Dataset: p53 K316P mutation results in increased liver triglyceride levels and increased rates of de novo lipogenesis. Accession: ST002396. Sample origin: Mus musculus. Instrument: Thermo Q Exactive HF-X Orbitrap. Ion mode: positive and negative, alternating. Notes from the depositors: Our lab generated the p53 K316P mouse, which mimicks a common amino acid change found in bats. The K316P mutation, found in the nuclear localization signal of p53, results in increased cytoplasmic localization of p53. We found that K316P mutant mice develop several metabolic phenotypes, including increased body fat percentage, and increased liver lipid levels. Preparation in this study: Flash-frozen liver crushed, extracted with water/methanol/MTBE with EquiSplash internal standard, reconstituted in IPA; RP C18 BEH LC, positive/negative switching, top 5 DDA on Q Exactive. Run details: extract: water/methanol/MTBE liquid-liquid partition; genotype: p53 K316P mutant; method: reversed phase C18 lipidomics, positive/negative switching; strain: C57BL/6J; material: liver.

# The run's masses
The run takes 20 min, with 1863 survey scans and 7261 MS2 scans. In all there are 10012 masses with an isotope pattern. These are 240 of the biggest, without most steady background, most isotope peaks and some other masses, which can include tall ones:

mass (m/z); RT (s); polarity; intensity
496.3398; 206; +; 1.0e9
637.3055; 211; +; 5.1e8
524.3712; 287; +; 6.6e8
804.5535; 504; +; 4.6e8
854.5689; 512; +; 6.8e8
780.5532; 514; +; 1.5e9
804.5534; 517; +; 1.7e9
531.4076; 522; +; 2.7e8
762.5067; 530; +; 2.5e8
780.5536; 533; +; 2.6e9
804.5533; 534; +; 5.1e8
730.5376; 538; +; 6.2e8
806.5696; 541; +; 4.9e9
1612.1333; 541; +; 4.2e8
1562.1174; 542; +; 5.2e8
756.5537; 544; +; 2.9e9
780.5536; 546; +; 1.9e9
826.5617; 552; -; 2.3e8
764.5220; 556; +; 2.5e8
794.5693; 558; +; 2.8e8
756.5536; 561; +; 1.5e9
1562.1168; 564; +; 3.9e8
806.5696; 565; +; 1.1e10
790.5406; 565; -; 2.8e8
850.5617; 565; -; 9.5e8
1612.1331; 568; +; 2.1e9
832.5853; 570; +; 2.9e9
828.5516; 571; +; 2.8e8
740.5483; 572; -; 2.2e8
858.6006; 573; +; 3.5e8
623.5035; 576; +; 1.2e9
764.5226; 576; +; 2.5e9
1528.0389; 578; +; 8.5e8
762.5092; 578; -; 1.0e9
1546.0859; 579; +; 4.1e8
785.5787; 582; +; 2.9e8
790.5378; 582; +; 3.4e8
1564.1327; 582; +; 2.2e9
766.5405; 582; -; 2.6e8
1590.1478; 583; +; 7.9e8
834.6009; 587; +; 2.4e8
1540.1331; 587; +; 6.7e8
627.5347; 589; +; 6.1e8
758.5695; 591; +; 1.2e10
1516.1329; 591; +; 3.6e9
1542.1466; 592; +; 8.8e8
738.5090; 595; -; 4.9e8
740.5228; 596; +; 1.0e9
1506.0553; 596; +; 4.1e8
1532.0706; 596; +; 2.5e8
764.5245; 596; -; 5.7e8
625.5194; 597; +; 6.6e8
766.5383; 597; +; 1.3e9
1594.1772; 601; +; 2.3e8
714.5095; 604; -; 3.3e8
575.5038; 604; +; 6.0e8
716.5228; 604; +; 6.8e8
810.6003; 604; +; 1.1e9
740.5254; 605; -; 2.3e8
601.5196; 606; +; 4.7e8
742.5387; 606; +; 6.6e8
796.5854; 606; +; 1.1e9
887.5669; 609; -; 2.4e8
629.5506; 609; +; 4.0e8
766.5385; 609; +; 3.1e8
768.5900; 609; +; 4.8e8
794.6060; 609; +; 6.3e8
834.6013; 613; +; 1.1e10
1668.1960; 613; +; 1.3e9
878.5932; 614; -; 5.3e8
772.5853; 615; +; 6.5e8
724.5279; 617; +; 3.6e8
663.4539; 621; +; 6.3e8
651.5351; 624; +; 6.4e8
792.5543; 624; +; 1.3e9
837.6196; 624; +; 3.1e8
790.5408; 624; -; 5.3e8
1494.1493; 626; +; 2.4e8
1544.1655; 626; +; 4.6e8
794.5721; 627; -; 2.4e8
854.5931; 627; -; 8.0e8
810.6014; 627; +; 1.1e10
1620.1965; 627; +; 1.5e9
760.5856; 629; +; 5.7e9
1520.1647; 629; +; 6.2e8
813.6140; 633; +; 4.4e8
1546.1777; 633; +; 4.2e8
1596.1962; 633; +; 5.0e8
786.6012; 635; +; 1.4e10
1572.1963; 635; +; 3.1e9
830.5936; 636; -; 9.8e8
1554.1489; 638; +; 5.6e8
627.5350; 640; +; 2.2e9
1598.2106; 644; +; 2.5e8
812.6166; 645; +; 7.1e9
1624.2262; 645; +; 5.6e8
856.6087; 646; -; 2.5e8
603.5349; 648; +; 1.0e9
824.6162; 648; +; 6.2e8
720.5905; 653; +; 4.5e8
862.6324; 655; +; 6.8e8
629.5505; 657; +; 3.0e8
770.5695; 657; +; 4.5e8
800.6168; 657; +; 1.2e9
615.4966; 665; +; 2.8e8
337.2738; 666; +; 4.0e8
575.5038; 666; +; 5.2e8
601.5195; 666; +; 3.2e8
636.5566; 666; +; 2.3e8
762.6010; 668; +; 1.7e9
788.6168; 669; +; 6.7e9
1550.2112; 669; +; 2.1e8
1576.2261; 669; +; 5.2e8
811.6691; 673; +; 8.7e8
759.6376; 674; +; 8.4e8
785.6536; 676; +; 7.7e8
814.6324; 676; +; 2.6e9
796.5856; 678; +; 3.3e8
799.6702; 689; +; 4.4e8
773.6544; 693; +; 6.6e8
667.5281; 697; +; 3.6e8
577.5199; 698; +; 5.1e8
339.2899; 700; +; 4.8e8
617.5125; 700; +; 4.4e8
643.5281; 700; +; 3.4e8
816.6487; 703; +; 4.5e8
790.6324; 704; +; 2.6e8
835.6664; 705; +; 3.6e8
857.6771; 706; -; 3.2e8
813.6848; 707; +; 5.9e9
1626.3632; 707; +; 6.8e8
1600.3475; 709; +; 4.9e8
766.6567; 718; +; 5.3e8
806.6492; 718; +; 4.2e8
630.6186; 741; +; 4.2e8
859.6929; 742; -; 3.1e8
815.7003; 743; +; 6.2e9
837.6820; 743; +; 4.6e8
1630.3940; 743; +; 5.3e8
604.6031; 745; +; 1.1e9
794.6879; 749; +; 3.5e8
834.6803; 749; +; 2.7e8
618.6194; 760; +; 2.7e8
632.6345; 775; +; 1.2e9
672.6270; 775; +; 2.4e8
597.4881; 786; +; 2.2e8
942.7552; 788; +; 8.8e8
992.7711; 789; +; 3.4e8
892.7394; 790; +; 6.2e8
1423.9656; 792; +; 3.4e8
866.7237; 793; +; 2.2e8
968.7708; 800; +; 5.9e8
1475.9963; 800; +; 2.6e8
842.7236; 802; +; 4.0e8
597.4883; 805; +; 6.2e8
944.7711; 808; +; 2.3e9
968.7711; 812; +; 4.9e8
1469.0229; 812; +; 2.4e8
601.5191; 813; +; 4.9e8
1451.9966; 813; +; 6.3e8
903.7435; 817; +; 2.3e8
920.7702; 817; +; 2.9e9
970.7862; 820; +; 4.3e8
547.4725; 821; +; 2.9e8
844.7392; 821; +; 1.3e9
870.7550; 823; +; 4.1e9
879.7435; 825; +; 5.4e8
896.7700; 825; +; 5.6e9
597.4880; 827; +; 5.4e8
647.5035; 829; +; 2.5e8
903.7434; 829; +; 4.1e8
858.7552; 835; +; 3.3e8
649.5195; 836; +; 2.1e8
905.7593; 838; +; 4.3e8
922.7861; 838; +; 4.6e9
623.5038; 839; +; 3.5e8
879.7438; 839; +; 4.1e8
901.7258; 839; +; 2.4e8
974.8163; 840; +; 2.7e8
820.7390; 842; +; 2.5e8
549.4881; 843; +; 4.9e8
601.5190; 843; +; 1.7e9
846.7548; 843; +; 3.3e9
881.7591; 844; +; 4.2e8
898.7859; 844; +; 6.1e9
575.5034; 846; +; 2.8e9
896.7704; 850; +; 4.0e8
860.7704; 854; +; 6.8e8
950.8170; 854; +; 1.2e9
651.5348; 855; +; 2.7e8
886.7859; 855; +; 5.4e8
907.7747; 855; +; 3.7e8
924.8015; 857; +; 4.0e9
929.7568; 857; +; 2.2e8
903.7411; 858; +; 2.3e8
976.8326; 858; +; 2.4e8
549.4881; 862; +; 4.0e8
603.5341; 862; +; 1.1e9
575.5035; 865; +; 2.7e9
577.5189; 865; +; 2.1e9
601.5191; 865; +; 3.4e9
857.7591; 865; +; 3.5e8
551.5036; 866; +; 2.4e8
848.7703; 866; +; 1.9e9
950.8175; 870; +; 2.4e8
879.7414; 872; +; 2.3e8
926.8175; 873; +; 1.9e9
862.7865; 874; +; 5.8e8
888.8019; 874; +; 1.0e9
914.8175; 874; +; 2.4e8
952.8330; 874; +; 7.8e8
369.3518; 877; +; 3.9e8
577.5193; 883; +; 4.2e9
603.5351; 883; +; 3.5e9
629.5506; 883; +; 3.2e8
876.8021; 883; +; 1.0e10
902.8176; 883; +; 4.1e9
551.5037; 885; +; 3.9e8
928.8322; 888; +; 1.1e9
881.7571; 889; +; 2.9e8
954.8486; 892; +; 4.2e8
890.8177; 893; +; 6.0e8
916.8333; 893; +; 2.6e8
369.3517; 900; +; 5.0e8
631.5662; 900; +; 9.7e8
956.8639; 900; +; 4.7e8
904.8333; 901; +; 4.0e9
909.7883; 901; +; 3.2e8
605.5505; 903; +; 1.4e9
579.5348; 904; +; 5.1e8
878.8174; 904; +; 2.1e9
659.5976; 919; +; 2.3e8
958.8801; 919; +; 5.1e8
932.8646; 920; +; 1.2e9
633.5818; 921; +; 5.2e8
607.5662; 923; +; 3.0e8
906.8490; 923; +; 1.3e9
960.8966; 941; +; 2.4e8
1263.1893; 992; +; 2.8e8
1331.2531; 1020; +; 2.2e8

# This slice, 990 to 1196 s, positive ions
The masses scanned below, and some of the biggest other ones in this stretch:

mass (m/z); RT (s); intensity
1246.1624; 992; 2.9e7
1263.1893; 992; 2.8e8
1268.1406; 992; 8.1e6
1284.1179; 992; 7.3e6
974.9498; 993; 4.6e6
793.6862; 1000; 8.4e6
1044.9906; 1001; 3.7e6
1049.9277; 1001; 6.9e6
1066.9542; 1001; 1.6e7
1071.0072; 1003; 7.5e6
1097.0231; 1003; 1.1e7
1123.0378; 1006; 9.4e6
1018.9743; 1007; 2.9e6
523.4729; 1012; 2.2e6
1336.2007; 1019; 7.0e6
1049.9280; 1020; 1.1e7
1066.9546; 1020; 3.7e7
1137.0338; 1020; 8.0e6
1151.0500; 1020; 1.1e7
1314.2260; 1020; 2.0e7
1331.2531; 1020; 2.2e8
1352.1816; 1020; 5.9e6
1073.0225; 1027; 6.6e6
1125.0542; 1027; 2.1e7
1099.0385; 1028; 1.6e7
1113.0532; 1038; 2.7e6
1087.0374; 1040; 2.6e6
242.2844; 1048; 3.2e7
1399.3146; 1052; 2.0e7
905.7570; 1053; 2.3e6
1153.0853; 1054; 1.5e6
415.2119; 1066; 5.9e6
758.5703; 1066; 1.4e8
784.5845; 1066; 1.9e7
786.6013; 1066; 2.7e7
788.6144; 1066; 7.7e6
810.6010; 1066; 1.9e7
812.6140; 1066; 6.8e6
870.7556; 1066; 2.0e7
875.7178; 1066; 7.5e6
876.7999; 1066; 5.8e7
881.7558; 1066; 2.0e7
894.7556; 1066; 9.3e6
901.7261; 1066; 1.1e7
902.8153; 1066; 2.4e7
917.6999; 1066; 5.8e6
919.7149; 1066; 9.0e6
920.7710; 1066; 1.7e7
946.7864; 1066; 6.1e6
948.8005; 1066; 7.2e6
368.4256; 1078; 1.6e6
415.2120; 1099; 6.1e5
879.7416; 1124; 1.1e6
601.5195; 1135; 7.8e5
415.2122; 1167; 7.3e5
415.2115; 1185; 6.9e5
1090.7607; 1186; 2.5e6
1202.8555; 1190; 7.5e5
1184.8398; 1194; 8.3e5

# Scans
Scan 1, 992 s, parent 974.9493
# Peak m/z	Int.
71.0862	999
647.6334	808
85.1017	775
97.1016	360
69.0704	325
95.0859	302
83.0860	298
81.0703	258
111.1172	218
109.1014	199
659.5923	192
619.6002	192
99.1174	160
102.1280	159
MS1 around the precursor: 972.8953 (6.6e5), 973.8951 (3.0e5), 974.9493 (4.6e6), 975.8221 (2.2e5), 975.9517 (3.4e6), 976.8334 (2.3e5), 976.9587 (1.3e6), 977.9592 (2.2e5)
C63H124NO5+; most likely C63H120O5 as [M+NH4]+. No structure assigned. Class: Glycerolipids.
Peak assignments:
- 647.6334 C43H83O3+
- 111.1172 C8H15+
- 109.1014 C8H13+
- 99.1174 C7H15+
- 97.1016 C7H13+
- 95.0859 C7H11+
- 85.1017 C6H13+
- 83.0860 C6H11+
- 81.0703 C6H9+
- 71.0862 C5H11+
- 69.0704 C5H9+

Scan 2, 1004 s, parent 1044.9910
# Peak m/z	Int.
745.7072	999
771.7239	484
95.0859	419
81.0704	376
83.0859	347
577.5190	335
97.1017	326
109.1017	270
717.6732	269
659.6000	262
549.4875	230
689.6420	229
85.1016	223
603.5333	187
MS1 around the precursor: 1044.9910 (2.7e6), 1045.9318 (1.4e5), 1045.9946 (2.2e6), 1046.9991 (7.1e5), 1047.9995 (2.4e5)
Best ion formula, uncertain: C67H130NO6+.
Peak assignments:
- 771.7239 C51H95O4+
- 745.7072 C49H93O4+
- 659.6000 C43H79O4+
- 577.5190 C37H69O4+
- 109.1017 C8H13+
- 97.1017 C7H13+
- 95.0859 C7H11+
- 85.1016 C6H13+
- 83.0859 C6H11+
- 81.0704 C6H9+

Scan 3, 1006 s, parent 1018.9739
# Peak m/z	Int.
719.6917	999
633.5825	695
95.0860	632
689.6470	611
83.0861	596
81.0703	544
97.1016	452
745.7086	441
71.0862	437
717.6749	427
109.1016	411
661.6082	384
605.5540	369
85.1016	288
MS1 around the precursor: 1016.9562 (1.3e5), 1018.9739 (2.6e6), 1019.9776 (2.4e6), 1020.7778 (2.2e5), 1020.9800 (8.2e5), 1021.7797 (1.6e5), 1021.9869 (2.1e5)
Lipid: TG 62:1 (C65H124O6, [M+NH4]+).
Peak assignments:
- 745.7086 C49H93O4+
- 719.6917 C47H91O4+
- 717.6749 C47H89O4+
- 689.6470 C45H85O4+
- 633.5825 C41H77O4+
- 605.5540 C39H73O4+
- 109.1016 C8H13+
- 97.1016 C7H13+
- 95.0860 C7H11+
- 85.1016 C6H13+
- 83.0861 C6H11+
- 81.0703 C6H9+
- 71.0862 C5H11+

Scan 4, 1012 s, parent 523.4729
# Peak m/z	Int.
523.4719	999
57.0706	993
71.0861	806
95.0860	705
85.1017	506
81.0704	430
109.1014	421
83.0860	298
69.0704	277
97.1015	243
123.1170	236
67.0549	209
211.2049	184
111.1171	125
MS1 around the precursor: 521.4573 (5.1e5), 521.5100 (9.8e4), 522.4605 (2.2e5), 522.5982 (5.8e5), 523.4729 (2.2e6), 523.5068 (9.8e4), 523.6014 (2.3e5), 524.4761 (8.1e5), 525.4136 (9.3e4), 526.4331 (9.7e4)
C33H63O4+; most likely C33H64O5 as [M+H-H2O]+. No structure assigned. Class: Glycerolipids.
Peak assignments:
- 523.4719 C33H63O4+ (precursor)
- 123.1170 C9H15+
- 111.1171 C8H15+
- 109.1014 C8H13+
- 97.1015 C7H13+
- 95.0860 C7H11+
- 85.1017 C6H13+
- 83.0860 C6H11+
- 81.0704 C6H9+
- 71.0861 C5H11+
- 69.0704 C5H9+
- 67.0549 C5H7+
- 57.0706 C4H9+

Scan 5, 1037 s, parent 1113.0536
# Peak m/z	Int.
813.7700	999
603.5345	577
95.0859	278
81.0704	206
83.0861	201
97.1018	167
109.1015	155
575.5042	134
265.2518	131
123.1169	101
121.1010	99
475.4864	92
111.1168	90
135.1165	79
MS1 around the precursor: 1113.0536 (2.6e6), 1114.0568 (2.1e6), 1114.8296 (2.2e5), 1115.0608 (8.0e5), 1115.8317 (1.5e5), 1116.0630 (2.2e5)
C72H138NO6+; most likely C72H134O6 as [M+NH4]+. No structure assigned. Class: Glycerolipids.
Peak assignments:
- 813.7700 C54H101O4+
- 135.1165 C10H15+
- 123.1169 C9H15+
- 121.1010 C9H13+
- 111.1168 C8H15+
- 109.1015 C8H13+
- 97.1018 C7H13+
- 95.0859 C7H11+
- 83.0861 C6H11+
- 81.0704 C6H9+

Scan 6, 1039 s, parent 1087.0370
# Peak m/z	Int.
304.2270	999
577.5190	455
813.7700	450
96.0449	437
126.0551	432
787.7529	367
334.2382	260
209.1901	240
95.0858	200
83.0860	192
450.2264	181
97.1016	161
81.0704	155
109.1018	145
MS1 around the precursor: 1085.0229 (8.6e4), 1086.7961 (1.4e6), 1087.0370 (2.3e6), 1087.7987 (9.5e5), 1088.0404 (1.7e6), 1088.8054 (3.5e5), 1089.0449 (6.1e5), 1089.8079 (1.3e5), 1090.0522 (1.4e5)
Composition C70H136NO6+; not identified further. Class: Glycerolipids.
Peak assignments:
- 813.7700 C54H101O4+
- 334.2382 C20H32NO3+
- 304.2270 C19H30NO2+
- 209.1901 C14H25O+
- 109.1018 C8H13+
- 97.1016 C7H13+
- 95.0858 C7H11+
- 83.0860 C6H11+
- 81.0704 C6H9+

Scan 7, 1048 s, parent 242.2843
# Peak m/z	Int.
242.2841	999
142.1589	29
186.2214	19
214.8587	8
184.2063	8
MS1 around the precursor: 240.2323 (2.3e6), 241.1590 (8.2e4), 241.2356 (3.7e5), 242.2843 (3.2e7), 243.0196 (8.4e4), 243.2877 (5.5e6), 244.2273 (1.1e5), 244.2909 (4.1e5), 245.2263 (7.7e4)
[M]+ of C16H36N; probably Tetrabutylammonium, CCCC[N+](CCCC)(CCCC)CCCC or a near isomer. Class: Organonitrogen compounds.
Peak assignments:
- 242.2841 C16H36N+ (precursor)
- 186.2214 C12H28N+ loss of C4H8
- 184.2063 C12H26N+ loss of C4H10
- 142.1589 C9H20N+
Chance of each structure for C16H36N [M]+:
- 0.45 Tetrabutylammonium, CCCC[N+](CCCC)(CCCC)CCCC
- 0.55 not listed

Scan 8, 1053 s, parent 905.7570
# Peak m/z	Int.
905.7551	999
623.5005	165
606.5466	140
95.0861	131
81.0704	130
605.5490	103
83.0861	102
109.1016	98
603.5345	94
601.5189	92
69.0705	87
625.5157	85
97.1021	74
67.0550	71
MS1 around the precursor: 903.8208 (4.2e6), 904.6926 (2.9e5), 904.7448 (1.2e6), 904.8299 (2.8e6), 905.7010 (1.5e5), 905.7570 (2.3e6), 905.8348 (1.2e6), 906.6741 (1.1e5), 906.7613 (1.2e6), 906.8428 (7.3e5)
Best ion formula, uncertain: C57H102NaO6+.
Peak assignments:
- 905.7551 C57H102NaO6+ (precursor)
- 623.5005 C39H68NaO4+
- 605.5490 C37H74NaO4+
- 109.1016 C8H13+
- 97.1021 C7H13+
- 95.0861 C7H11+
- 83.0861 C6H11+
- 81.0704 C6H9+
- 69.0705 C5H9+
- 67.0550 C5H7+

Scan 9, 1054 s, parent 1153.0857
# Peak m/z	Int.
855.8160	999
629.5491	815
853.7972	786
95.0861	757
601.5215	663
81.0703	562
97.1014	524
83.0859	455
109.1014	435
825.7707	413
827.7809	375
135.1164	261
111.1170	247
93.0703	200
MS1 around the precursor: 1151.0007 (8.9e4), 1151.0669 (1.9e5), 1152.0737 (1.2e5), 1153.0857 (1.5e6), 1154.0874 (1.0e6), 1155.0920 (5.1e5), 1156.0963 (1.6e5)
Best ion formula, uncertain: C75H142NO6+.
Peak assignments:
- 855.8160 C57H107O4+
- 825.7707 C55H101O4+
- 135.1164 C10H15+
- 111.1170 C8H15+
- 109.1014 C8H13+
- 97.1014 C7H13+
- 95.0861 C7H11+
- 93.0703 C7H9+
- 83.0859 C6H11+
- 81.0703 C6H9+

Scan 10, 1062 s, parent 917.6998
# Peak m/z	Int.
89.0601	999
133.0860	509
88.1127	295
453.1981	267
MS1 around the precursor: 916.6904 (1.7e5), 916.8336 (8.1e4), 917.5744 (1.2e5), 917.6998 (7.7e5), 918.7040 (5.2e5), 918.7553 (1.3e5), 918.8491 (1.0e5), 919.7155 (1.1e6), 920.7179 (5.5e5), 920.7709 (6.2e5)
Best ion formula, uncertain: C57H98KO6+.

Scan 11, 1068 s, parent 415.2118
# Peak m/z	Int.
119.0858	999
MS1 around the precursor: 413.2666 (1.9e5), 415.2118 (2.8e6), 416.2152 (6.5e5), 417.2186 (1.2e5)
Best ion formula, uncertain: C24H31O6+.
Peak assignments:
- 119.0858 C9H11+

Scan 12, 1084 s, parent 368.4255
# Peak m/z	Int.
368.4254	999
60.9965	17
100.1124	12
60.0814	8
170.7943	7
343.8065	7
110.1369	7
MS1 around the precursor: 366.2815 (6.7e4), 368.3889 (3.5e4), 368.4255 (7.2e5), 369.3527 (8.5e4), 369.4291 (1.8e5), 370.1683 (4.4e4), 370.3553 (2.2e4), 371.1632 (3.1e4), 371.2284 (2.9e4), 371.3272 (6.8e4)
Best ion formula, uncertain: C25H54N+. A better scan would help confirm this.

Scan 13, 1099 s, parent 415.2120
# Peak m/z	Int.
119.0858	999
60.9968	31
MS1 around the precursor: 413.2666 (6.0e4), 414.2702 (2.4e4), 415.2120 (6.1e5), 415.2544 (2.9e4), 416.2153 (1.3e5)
Best ion formula, uncertain: C24H31O6+.
Peak assignments:
- 119.0858 C9H11+
Chance of each structure for C24H30O6 [M+H]+:
- 0.22 Dimethyldibenzylidene sorbitol, Cc1ccc(C2OC3COC(c4ccc(C)c(C)c4)OC3C(C(O)CO)O2)cc1C
- 0.04 CCc1ccc(C2OC3COC(c4ccc(CC)cc4)OC3C(C(O)CO)O2)cc1
- 0.74 not listed

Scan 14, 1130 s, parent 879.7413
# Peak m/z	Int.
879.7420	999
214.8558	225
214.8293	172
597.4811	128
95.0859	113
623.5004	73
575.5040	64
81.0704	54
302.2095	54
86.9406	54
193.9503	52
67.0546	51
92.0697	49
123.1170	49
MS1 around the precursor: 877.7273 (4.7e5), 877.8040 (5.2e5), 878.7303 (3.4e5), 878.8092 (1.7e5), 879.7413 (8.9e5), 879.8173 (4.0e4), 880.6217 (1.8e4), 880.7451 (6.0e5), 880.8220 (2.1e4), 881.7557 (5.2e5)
Composition C55H100NaO6+; not identified further. A better scan would help confirm this.

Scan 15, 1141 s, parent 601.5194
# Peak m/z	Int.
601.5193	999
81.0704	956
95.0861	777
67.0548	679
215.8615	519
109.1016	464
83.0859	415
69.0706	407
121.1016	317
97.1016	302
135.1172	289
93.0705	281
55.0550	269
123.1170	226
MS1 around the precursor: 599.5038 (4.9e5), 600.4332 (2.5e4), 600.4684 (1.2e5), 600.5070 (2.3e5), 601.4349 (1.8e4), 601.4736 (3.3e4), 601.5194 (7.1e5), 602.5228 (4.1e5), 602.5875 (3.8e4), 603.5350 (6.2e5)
C39H69O4+; most likely C39H70O5 as [M+H-H2O]+. No structure assigned. Class: Glycerolipids.
Peak assignments:
- 601.5193 C39H69O4+ (precursor)
- 135.1172 C10H15+
- 123.1170 C9H15+
- 121.1016 C9H13+
- 109.1016 C8H13+
- 97.1016 C7H13+
- 95.0861 C7H11+
- 93.0705 C7H9+
- 83.0859 C6H11+
- 81.0704 C6H9+
- 69.0706 C5H9+
- 67.0548 C5H7+
- 55.0550 C4H7+

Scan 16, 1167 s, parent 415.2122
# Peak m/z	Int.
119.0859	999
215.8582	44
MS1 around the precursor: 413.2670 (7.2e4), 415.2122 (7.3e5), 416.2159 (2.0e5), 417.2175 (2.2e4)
Best ion formula, uncertain: C24H31O6+.
Peak assignments:
- 119.0859 C9H11+
Chance of each structure for C24H30O6 [M+H]+:
- 0.11 Dimethyldibenzylidene sorbitol, Cc1ccc(C2OC3COC(c4ccc(C)c(C)c4)OC3C(C(O)CO)O2)cc1C
- 0.05 CCc1ccc(C2OC3COC(c4ccc(CC)cc4)OC3C(C(O)CO)O2)cc1
- 0.84 not listed

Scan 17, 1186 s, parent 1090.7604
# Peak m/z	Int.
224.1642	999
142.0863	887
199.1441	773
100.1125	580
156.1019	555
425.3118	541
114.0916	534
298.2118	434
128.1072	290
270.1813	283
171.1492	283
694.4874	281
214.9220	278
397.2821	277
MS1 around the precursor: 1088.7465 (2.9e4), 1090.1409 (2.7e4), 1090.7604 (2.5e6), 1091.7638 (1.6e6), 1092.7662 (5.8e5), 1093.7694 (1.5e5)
C55H100N11O11+; most likely C55H99N11O11 as [M+H]+. No structure assigned.
Peak assignments:
- 298.2118 C11H24N9O+
- 270.1813 C13H24N3O3+
- 224.1642 C11H20N4O+•
- 199.1441 C10H19N2O2+
- 171.1492 C9H19N2O+
- 156.1019 C8H14NO2+
- 142.0863 C7H12NO2+
- 128.1072 C7H14NO+
- 114.0916 C6H12NO+
- 100.1125 C6H14N+
Chance of each structure for C55H99N11O11 [M+H]+:
- 0.17 CCC1NC(=O)CN(C)C(=O)C(C(C)C)N(C)C(=O)C(CC(C)C)N(C)C(=O)C(CC(C)C)N(C)C(=O)C(C)NC(=O)C(C)NC(=O)C(CC(C)C)N(C)C(=O)C(C(C)C)NC(=O)C(CC(C)C)N(C)C(=O)CN(C)C1=O
- 0.83 not listed

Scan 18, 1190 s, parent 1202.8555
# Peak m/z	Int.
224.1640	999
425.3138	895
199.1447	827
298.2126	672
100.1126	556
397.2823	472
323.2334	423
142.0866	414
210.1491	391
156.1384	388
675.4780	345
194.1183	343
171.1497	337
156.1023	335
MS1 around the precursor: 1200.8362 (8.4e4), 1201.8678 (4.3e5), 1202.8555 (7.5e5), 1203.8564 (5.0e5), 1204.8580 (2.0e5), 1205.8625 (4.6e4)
C62H112N11O12+; most likely C62H111N11O12 as [M+H]+. No structure assigned. Class: Peptidomimetics. A better scan would help confirm this.
Peak assignments:
- 323.2334 C18H31N2O3+
- 298.2126 C15H28N3O3+
- 224.1640 C11H20N4O+•
- 210.1491 C12H20NO2+
- 199.1447 C10H19N2O2+
- 194.1183 C11H16NO2+
- 171.1497 C9H19N2O+
- 156.1384 C9H18NO+
- 156.1023 C8H14NO2+
- 142.0866 C7H12NO2+
- 100.1126 C6H14N+

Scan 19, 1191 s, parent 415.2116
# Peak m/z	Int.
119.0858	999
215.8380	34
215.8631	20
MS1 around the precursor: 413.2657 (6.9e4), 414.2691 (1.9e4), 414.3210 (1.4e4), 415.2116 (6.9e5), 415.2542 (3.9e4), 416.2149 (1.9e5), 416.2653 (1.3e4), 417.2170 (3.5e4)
Best ion formula, uncertain: C24H31O6+.
Peak assignments:
- 119.0858 C9H11+
Chance of each structure for C24H30O6 [M+H]+:
- 0.16 Dimethyldibenzylidene sorbitol, Cc1ccc(C2OC3COC(c4ccc(C)c(C)c4)OC3C(C(O)CO)O2)cc1C
- 0.06 CCc1ccc(C2OC3COC(c4ccc(CC)cc4)OC3C(C(O)CO)O2)cc1
- 0.78 not listed

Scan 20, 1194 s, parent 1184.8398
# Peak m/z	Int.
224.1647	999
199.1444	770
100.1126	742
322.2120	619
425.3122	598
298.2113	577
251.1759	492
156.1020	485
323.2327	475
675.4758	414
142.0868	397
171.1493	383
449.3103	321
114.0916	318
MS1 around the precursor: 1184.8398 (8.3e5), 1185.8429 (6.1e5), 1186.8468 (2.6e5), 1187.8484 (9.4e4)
Tentatively CC=CCC(C)C=C1C(=O)NC(CC)C(=O)N(C)CC(=O)N(C)C(CC(C)C)C(=O)NC(C(C)C)C(=O)N(C)C(CC(C)C)C(=O)NC(C)C(=O)NC(C)C(=O)N(C)C(CC(C)C)C(=O)N(C)C(CC(C)C)C(=O)N(C)C(C(C)C)C(=O)N1C or a related isomer (C62H109N11O11, [M+H]+).
Peak assignments:
- 322.2120 C13H24N9O+
- 298.2113 C11H24N9O+
- 251.1759 C14H23N2O2+
- 224.1647 C13H22NO2+
- 199.1444 C10H19N2O2+
- 171.1493 C9H19N2O+
- 156.1020 C8H14NO2+
- 142.0868 C7H12NO2+
- 114.0916 C6H12NO+
- 100.1126 C6H14N+
Chance of each structure:
- 0.21 CC=CCC(C)C=C1C(=O)NC(CC)C(=O)N(C)CC(=O)N(C)C(CC(C)C)C(=O)NC(C(C)C)C(=O)N(C)C(CC(C)C)C(=O)NC(C)C(=O)NC(C)C(=O)N(C)C(CC(C)C)C(=O)N(C)C(CC(C)C)C(=O)N(C)C(C(C)C)C(=O)N1C as [M+H]+
- 0.05 CC=CCC(C)C1CC(C)C2C(=O)N(C)C1C(=O)NC(CC)C(=O)N(C)CC(=O)N(C)C(CC(C)C)C(=O)NC(C(C)C)C(=O)N(C)C(CC(C)C)C(=O)NC(C)C(=O)NC(C)C(=O)N(C)C(CC(C)C)C(=O)N(C)C(CC(C)C)C(=O)N2C as [M+H]+
- 0.03 Isocyclosporin A, CC=CCC(C)C1OC(=O)C(C(C)C)N(C)C(=O)C(CC(C)C)N(C)C(=O)C(CC(C)C)N(C)C(=O)C(C)NC(=O)C(C)NC(=O)C(CC(C)C)N(C)C(=O)C(C(C)C)NC(=O)C(CC(C)C)N(C)C(=O)CN(C)C(=O)C(CC)NC(=O)C1NC as [M+H-H2O]+
- 0.71 not listed

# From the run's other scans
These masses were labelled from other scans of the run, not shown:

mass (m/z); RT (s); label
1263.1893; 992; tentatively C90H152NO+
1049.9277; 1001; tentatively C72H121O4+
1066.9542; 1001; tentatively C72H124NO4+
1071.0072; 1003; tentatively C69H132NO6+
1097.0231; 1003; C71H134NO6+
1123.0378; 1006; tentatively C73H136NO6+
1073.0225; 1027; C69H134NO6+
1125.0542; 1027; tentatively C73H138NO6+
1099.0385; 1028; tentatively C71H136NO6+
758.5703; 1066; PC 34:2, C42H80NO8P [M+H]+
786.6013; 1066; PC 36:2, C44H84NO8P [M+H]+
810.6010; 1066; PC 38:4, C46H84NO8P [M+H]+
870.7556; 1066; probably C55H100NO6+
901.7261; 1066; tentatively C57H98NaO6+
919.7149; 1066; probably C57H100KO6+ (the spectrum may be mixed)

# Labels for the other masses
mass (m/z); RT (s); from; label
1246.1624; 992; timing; probably [M+H]+ of the molecule that gives 1263.1893 (tentatively C90H148O)
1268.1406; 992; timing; probably [M+Na]+ of the molecule that gives 1263.1893 (tentatively C90H148O)
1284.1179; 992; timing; probably [M+K]+ of the molecule that gives 1263.1893 (tentatively C90H148O)
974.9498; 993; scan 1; probably C63H120O5 [M+NH4]+
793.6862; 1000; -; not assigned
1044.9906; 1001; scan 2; tentatively C67H130NO6+
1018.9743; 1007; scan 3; TG 62:1, C65H124O6 [M+NH4]+
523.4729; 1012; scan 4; probably C33H64O5 [M+H-H2O]+
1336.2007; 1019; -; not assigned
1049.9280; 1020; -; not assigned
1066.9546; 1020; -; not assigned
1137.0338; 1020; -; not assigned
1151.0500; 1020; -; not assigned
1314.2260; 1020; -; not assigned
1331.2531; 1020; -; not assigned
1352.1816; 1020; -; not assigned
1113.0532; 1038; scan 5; probably C72H134O6 [M+NH4]+
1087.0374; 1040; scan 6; C70H136NO6+
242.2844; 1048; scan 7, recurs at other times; likely Tetrabutylammonium or an isomer, C16H36N [M]+, usually a lab contaminant (perhaps background, or a peak's tail)
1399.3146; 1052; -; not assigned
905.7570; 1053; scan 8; tentatively C57H102NaO6+
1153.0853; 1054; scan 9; tentatively C75H142NO6+
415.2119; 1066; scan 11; tentatively C24H31O6+
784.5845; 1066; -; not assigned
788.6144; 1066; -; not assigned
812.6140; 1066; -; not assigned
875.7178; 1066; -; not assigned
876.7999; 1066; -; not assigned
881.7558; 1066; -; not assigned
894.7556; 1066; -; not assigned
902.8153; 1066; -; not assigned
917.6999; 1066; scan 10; tentatively C57H98KO6+
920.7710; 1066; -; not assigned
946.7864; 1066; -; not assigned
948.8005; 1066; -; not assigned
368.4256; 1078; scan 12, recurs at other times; tentatively C25H54N+ (perhaps background, or a peak's tail)
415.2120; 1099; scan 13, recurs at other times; tentatively C24H31O6+ (perhaps background, or a peak's tail)
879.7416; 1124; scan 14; probably C55H100NaO6+
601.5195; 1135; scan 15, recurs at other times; probably C39H70O5 [M+H-H2O]+ (perhaps background, or a peak's tail)
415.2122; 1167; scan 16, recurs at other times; tentatively C24H31O6+ (perhaps background, or a peak's tail)
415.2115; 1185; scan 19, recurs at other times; tentatively C24H31O6+ (perhaps background, or a peak's tail)
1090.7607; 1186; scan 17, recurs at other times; probably C55H99N11O11 [M+H]+ (perhaps background, or a peak's tail)
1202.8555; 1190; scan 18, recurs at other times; probably C62H111N11O12 [M+H]+ (perhaps background, or a peak's tail)
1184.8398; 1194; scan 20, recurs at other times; tentatively CC=CCC(C)C=C1C(=O)NC(CC)C(=O)N(C)CC(=O)N(C)C(CC(C)C)C(=O)NC(C(C)C)C(=O)N(C)C(CC(C)C)C(=O)NC(C)C(=O)NC(C)C(=O)N(C)C(CC(C)C)C(=O)N(C)C(CC(C)C)C(=O)N(C)C(C(C)C)C(=O)N1C or an isomer, C62H109N11O11 [M+H]+ (perhaps background, or a peak's tail)

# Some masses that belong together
- At 992 s, 4 masses probably come from one molecule, C90H148O: 1263.1893 [M+NH4]+, 1246.1624 [M+H]+, 1268.1406 [M+Na]+ and 1284.1179 [M+K]+.